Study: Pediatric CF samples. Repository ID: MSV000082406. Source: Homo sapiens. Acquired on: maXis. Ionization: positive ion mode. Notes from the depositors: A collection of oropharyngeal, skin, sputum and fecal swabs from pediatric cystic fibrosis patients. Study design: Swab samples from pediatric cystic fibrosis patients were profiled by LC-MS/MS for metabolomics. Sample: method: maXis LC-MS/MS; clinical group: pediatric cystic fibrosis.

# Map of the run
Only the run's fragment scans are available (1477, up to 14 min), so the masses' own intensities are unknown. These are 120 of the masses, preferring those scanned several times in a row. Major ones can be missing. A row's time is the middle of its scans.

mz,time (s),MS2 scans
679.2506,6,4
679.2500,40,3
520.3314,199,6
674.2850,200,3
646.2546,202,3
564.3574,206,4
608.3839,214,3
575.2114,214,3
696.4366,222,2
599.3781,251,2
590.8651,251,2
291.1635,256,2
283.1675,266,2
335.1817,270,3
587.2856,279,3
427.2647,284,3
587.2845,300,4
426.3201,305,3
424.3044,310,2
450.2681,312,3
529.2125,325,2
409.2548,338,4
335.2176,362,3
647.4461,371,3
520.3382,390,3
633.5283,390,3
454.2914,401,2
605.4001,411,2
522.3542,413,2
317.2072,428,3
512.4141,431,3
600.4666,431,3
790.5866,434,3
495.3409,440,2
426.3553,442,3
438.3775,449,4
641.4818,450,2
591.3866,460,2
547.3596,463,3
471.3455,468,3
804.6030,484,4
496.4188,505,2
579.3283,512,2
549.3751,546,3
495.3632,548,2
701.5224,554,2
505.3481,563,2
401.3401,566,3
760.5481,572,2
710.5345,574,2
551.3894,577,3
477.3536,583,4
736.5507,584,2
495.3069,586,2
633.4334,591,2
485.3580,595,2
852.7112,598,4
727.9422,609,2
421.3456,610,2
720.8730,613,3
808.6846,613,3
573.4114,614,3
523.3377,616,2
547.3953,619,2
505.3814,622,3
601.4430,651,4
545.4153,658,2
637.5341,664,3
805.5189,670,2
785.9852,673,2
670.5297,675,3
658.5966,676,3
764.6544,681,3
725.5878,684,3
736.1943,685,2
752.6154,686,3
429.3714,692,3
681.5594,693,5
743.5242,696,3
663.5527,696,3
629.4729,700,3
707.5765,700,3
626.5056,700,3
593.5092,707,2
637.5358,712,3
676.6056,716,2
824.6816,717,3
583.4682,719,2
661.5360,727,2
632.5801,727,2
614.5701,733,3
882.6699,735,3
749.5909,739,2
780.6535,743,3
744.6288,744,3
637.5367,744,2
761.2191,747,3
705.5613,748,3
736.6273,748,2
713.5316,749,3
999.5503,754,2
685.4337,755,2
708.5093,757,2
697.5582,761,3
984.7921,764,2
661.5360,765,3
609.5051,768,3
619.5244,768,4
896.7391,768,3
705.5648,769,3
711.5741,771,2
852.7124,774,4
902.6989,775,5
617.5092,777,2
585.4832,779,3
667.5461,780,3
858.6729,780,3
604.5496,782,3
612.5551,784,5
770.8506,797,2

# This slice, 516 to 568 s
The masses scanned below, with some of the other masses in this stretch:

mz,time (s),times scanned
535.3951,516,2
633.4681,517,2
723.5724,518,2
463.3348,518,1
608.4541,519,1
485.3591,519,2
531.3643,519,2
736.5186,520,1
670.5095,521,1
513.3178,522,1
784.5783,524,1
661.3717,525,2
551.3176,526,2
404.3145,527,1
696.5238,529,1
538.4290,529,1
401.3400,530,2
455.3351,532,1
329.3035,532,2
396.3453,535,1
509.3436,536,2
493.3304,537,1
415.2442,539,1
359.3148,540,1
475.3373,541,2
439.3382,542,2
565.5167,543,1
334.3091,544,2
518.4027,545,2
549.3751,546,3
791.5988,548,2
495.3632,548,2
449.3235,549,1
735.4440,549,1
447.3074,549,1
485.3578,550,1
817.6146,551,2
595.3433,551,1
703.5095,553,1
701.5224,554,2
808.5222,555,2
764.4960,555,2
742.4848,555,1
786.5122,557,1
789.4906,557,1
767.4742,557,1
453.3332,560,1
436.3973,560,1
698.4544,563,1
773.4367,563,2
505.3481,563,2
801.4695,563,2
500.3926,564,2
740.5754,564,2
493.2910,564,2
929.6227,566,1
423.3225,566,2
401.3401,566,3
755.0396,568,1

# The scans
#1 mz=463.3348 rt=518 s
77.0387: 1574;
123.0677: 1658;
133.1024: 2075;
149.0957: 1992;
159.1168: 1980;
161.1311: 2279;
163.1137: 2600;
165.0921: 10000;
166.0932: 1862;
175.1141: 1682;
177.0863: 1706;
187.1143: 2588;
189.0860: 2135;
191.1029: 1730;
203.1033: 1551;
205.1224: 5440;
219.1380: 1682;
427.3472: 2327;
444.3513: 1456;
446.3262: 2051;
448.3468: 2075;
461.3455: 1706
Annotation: Fragments with one fitting formula: 159.1168 C12H15+, 149.0957 C10H13O+, 77.0387 C6H5+.

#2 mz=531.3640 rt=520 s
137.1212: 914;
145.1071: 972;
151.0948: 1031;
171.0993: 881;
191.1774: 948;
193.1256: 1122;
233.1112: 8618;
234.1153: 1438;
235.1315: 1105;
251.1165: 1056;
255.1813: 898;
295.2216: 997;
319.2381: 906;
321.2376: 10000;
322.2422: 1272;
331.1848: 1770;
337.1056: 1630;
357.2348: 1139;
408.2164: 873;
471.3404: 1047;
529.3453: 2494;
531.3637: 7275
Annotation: Tentative composition C30H52NaO6+. This scan alone may not settle the call.

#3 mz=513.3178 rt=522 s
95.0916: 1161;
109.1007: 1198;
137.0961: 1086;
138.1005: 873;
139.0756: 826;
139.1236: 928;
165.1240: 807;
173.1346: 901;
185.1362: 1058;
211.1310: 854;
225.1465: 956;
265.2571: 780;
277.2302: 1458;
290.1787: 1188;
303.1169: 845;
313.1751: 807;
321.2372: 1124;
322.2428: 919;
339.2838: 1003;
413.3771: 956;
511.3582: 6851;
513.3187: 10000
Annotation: Fragments with one fitting formula: 139.0756 C8H11O2+, 137.0961 C9H13O+, 109.1007 C8H13+.

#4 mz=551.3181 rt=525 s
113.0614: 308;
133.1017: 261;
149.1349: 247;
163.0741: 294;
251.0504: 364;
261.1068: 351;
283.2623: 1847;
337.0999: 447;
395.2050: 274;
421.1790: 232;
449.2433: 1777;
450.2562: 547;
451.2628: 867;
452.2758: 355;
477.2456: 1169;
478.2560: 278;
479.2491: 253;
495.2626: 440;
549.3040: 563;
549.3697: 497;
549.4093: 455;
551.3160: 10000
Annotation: Tentative composition C28H48NaO9+. This ion alone may not settle the call.

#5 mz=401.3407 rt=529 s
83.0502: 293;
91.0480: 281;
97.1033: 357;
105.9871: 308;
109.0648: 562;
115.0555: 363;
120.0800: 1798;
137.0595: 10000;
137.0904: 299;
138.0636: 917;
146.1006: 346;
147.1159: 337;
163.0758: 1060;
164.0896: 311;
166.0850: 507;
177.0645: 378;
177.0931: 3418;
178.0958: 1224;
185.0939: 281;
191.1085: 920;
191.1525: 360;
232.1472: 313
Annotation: Fragments with one fitting formula: 120.0800 C8H10N+, 109.0648 C7H9O+. Commonly read as 120.0800 (phenylalanine immonium), though other structures fit.

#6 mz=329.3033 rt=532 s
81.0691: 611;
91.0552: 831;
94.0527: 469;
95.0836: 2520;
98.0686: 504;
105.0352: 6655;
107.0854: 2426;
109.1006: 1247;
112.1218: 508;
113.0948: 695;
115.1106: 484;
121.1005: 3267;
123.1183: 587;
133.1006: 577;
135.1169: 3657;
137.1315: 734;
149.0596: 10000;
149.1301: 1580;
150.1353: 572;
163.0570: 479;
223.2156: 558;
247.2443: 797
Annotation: Tentative composition C20H41O3+.

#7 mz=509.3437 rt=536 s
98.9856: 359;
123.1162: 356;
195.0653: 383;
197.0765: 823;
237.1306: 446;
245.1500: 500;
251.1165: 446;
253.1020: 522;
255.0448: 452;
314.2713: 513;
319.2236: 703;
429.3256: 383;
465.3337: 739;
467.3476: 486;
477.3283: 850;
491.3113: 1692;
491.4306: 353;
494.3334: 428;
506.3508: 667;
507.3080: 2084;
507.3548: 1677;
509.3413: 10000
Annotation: Fragments with one fitting formula: 123.1162 C9H15+.

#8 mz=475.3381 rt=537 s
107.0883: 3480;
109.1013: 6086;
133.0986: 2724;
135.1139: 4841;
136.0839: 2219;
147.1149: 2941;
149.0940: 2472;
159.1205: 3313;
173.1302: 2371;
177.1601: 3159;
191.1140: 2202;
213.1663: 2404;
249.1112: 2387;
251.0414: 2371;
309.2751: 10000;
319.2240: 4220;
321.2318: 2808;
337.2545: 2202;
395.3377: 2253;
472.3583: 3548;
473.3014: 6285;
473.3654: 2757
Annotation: Fragments with one fitting formula: 109.1013 C8H13+.

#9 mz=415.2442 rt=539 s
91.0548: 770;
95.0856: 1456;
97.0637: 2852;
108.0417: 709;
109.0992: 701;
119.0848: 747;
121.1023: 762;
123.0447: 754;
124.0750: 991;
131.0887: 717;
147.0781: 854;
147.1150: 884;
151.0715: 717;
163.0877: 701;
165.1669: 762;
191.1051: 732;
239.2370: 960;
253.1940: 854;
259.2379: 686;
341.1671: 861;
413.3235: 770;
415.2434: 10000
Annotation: Tentative composition C23H36NaO5+.

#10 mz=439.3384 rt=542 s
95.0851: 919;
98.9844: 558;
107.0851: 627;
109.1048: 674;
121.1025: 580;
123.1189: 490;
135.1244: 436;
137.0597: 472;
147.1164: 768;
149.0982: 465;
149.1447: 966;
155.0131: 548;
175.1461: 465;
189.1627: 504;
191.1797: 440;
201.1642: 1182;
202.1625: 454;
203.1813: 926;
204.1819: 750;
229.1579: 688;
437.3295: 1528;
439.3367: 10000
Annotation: Fragments with one fitting formula: 147.1164 C11H15+, 107.0851 C8H11+, 95.0851 C7H11+.

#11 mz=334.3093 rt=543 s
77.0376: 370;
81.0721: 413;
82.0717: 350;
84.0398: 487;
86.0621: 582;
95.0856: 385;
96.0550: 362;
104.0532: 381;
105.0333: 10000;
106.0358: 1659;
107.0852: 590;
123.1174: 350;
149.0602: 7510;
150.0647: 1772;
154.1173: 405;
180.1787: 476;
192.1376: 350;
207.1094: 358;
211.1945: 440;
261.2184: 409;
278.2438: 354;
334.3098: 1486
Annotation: Tentative composition C22H40NO+.

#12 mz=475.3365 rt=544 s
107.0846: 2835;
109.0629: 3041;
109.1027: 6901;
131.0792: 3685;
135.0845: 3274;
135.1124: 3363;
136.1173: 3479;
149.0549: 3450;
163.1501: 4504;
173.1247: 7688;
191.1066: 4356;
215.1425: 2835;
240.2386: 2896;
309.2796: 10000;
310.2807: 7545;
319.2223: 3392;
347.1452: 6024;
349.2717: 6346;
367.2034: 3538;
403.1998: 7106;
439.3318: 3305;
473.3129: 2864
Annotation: Fragments with one fitting formula: 135.1124 C5H15N2O2+, 107.0846 C8H11+.

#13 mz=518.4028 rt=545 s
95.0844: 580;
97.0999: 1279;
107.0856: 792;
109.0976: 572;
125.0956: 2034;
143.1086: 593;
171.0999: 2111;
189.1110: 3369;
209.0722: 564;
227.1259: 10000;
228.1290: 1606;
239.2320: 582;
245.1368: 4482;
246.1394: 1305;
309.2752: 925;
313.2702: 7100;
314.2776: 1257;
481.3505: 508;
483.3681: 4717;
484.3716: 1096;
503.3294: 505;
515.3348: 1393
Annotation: Tentative composition C28H56NO7+. This scan alone may not settle the call.

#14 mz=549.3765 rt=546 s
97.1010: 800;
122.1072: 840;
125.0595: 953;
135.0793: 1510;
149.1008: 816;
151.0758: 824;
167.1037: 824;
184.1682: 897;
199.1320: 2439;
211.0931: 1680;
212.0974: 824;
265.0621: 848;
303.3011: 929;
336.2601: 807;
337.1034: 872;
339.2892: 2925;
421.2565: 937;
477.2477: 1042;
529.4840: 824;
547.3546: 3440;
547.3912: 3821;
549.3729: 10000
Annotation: Fragments with one fitting formula: 151.0758 C9H11O2+, 125.0595 C7H9O2+, 97.1010 C7H13+.

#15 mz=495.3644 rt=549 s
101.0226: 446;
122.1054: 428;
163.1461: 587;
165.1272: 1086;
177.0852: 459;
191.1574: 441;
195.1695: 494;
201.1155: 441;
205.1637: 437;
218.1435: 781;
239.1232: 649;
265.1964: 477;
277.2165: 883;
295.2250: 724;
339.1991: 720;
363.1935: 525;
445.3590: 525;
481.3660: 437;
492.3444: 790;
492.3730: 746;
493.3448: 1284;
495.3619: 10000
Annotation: Fragments with one fitting formula: 165.1272 C11H17O+, 101.0226 C4H5O3+.

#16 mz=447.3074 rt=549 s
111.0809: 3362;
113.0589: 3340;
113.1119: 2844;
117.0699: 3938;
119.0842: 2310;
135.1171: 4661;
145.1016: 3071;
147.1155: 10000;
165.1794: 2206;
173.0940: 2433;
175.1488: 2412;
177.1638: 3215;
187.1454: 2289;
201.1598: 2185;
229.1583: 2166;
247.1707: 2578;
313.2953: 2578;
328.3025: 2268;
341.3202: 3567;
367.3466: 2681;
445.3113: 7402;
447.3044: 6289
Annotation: Fragments with one fitting formula: 145.1016 C11H13+, 135.1171 C10H15+, 117.0699 C9H9+, 111.0809 C7H11O+.

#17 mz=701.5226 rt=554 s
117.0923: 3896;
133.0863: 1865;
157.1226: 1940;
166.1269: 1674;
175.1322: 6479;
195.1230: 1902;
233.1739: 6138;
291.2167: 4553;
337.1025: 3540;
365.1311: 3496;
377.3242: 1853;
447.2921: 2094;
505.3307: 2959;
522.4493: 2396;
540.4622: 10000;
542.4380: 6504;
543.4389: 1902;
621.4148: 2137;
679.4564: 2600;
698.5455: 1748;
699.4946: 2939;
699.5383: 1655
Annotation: Fragments with one fitting formula: 157.1226 C9H17O2+, 133.0863 C6H13O3+. Commonly read as 133.0863 (polyethylene glycol unit), though other structures fit.

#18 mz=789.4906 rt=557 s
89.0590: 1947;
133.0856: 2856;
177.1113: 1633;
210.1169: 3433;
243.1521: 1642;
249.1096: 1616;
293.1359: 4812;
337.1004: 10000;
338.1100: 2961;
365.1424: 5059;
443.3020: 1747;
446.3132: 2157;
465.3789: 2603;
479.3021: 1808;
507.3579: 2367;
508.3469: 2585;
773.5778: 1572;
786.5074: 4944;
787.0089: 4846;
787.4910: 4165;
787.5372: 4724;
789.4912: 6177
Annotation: Fragments with one fitting formula: 133.0856 C6H13O3+, 89.0590 C4H9O2+. Commonly read as 133.0856 (polyethylene glycol unit), 89.0590 (polyethylene glycol unit), though other structures fit.

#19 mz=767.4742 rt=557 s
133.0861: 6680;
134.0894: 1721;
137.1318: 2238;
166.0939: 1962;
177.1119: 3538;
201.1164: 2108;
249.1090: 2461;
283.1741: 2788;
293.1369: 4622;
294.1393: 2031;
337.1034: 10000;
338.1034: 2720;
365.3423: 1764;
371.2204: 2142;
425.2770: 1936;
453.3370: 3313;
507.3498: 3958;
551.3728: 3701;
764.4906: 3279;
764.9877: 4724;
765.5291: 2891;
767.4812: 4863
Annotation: Fragments with one fitting formula: 137.1318 C10H17+, 133.0861 C6H13O3+. Commonly read as 133.0861 (polyethylene glycol unit), though other structures fit.

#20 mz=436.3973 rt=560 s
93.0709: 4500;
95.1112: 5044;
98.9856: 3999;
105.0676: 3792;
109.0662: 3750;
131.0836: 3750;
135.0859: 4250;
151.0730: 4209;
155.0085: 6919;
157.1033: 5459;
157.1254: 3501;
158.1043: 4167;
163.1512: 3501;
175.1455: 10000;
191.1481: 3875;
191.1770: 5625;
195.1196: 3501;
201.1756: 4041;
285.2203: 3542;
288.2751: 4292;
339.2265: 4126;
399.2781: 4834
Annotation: Not annotated.

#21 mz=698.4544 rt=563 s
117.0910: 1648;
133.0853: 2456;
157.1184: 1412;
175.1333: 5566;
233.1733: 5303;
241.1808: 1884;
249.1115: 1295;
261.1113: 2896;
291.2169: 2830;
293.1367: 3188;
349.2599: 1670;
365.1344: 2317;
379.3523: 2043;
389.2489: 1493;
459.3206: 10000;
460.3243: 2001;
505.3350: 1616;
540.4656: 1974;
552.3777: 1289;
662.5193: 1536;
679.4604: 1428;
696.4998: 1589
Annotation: Fragments with one fitting formula: 117.0910 C6H13O2+.

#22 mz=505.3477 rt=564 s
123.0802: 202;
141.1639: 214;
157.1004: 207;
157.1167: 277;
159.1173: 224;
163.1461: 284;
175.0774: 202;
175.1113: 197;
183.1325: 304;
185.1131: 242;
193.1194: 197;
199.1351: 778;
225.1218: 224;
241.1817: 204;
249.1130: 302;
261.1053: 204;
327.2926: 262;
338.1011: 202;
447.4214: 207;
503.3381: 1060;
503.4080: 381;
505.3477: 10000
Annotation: Tentative composition C28H50NaO6+. This scan alone may not settle the call.

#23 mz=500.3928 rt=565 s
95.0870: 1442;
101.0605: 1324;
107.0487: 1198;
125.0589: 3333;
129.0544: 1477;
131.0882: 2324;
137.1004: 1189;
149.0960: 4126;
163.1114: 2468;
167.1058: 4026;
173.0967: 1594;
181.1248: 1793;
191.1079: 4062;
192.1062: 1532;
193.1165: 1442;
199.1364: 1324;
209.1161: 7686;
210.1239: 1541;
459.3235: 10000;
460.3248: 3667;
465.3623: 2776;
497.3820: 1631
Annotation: Tentative composition C28H54NO6+.

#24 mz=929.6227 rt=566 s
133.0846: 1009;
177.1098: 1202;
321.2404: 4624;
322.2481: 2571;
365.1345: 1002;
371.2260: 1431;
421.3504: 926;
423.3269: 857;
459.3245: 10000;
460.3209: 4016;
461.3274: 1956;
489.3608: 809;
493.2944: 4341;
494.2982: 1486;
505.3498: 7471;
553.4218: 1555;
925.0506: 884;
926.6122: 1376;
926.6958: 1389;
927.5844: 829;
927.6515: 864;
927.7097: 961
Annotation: Unassigned.

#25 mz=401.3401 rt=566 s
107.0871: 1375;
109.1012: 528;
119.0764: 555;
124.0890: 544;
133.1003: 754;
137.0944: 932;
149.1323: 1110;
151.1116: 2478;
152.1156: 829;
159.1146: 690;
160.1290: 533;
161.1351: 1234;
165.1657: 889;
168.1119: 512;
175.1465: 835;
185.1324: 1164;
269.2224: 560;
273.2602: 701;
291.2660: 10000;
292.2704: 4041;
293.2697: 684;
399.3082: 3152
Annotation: Tentative composition C27H45O2+.

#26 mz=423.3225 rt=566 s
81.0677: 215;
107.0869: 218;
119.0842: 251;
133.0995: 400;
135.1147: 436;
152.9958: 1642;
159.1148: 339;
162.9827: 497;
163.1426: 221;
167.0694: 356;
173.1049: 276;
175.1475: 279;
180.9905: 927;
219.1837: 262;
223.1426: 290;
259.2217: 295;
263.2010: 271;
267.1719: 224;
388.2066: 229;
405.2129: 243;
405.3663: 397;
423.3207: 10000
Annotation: Ion formula C27H44NaO2+; adduct and structure open. This ion alone may not settle the call.

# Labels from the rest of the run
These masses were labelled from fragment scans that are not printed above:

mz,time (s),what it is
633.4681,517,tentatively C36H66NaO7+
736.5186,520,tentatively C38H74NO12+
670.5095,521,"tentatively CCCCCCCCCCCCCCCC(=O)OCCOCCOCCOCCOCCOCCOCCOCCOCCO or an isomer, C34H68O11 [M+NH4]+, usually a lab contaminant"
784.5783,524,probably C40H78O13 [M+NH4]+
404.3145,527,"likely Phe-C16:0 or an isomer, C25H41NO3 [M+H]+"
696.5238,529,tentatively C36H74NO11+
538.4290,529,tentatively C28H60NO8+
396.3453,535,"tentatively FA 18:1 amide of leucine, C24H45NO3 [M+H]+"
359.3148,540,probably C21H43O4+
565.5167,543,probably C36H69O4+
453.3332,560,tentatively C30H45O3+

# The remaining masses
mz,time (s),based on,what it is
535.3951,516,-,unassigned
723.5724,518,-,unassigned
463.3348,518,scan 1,unassigned
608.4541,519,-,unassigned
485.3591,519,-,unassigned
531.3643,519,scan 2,tentatively C30H52NaO6+
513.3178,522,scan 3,unassigned
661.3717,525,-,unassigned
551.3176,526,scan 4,tentatively C28H48NaO9+
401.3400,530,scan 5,unassigned
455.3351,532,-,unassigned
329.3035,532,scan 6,tentatively C20H41O3+
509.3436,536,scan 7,unassigned
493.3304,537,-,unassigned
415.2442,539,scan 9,tentatively C23H36NaO5+
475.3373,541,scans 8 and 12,unassigned
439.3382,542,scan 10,unassigned
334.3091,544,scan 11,tentatively C22H40NO+
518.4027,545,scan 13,tentatively C28H56NO7+
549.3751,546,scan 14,unassigned
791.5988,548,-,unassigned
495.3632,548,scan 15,unassigned
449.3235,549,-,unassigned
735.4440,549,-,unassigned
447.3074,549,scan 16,unassigned
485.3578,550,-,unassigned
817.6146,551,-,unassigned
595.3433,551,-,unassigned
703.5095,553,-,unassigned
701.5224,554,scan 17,unassigned
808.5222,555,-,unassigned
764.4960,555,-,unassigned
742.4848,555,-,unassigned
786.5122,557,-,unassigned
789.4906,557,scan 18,unassigned
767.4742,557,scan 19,unassigned
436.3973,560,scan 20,unassigned
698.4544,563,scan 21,unassigned
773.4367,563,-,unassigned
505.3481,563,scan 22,tentatively C28H50NaO6+
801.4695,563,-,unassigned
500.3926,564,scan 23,tentatively C28H54NO6+
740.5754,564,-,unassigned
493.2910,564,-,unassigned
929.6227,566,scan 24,unassigned
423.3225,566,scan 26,probably C27H44NaO2+
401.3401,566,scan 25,tentatively C27H45O2+
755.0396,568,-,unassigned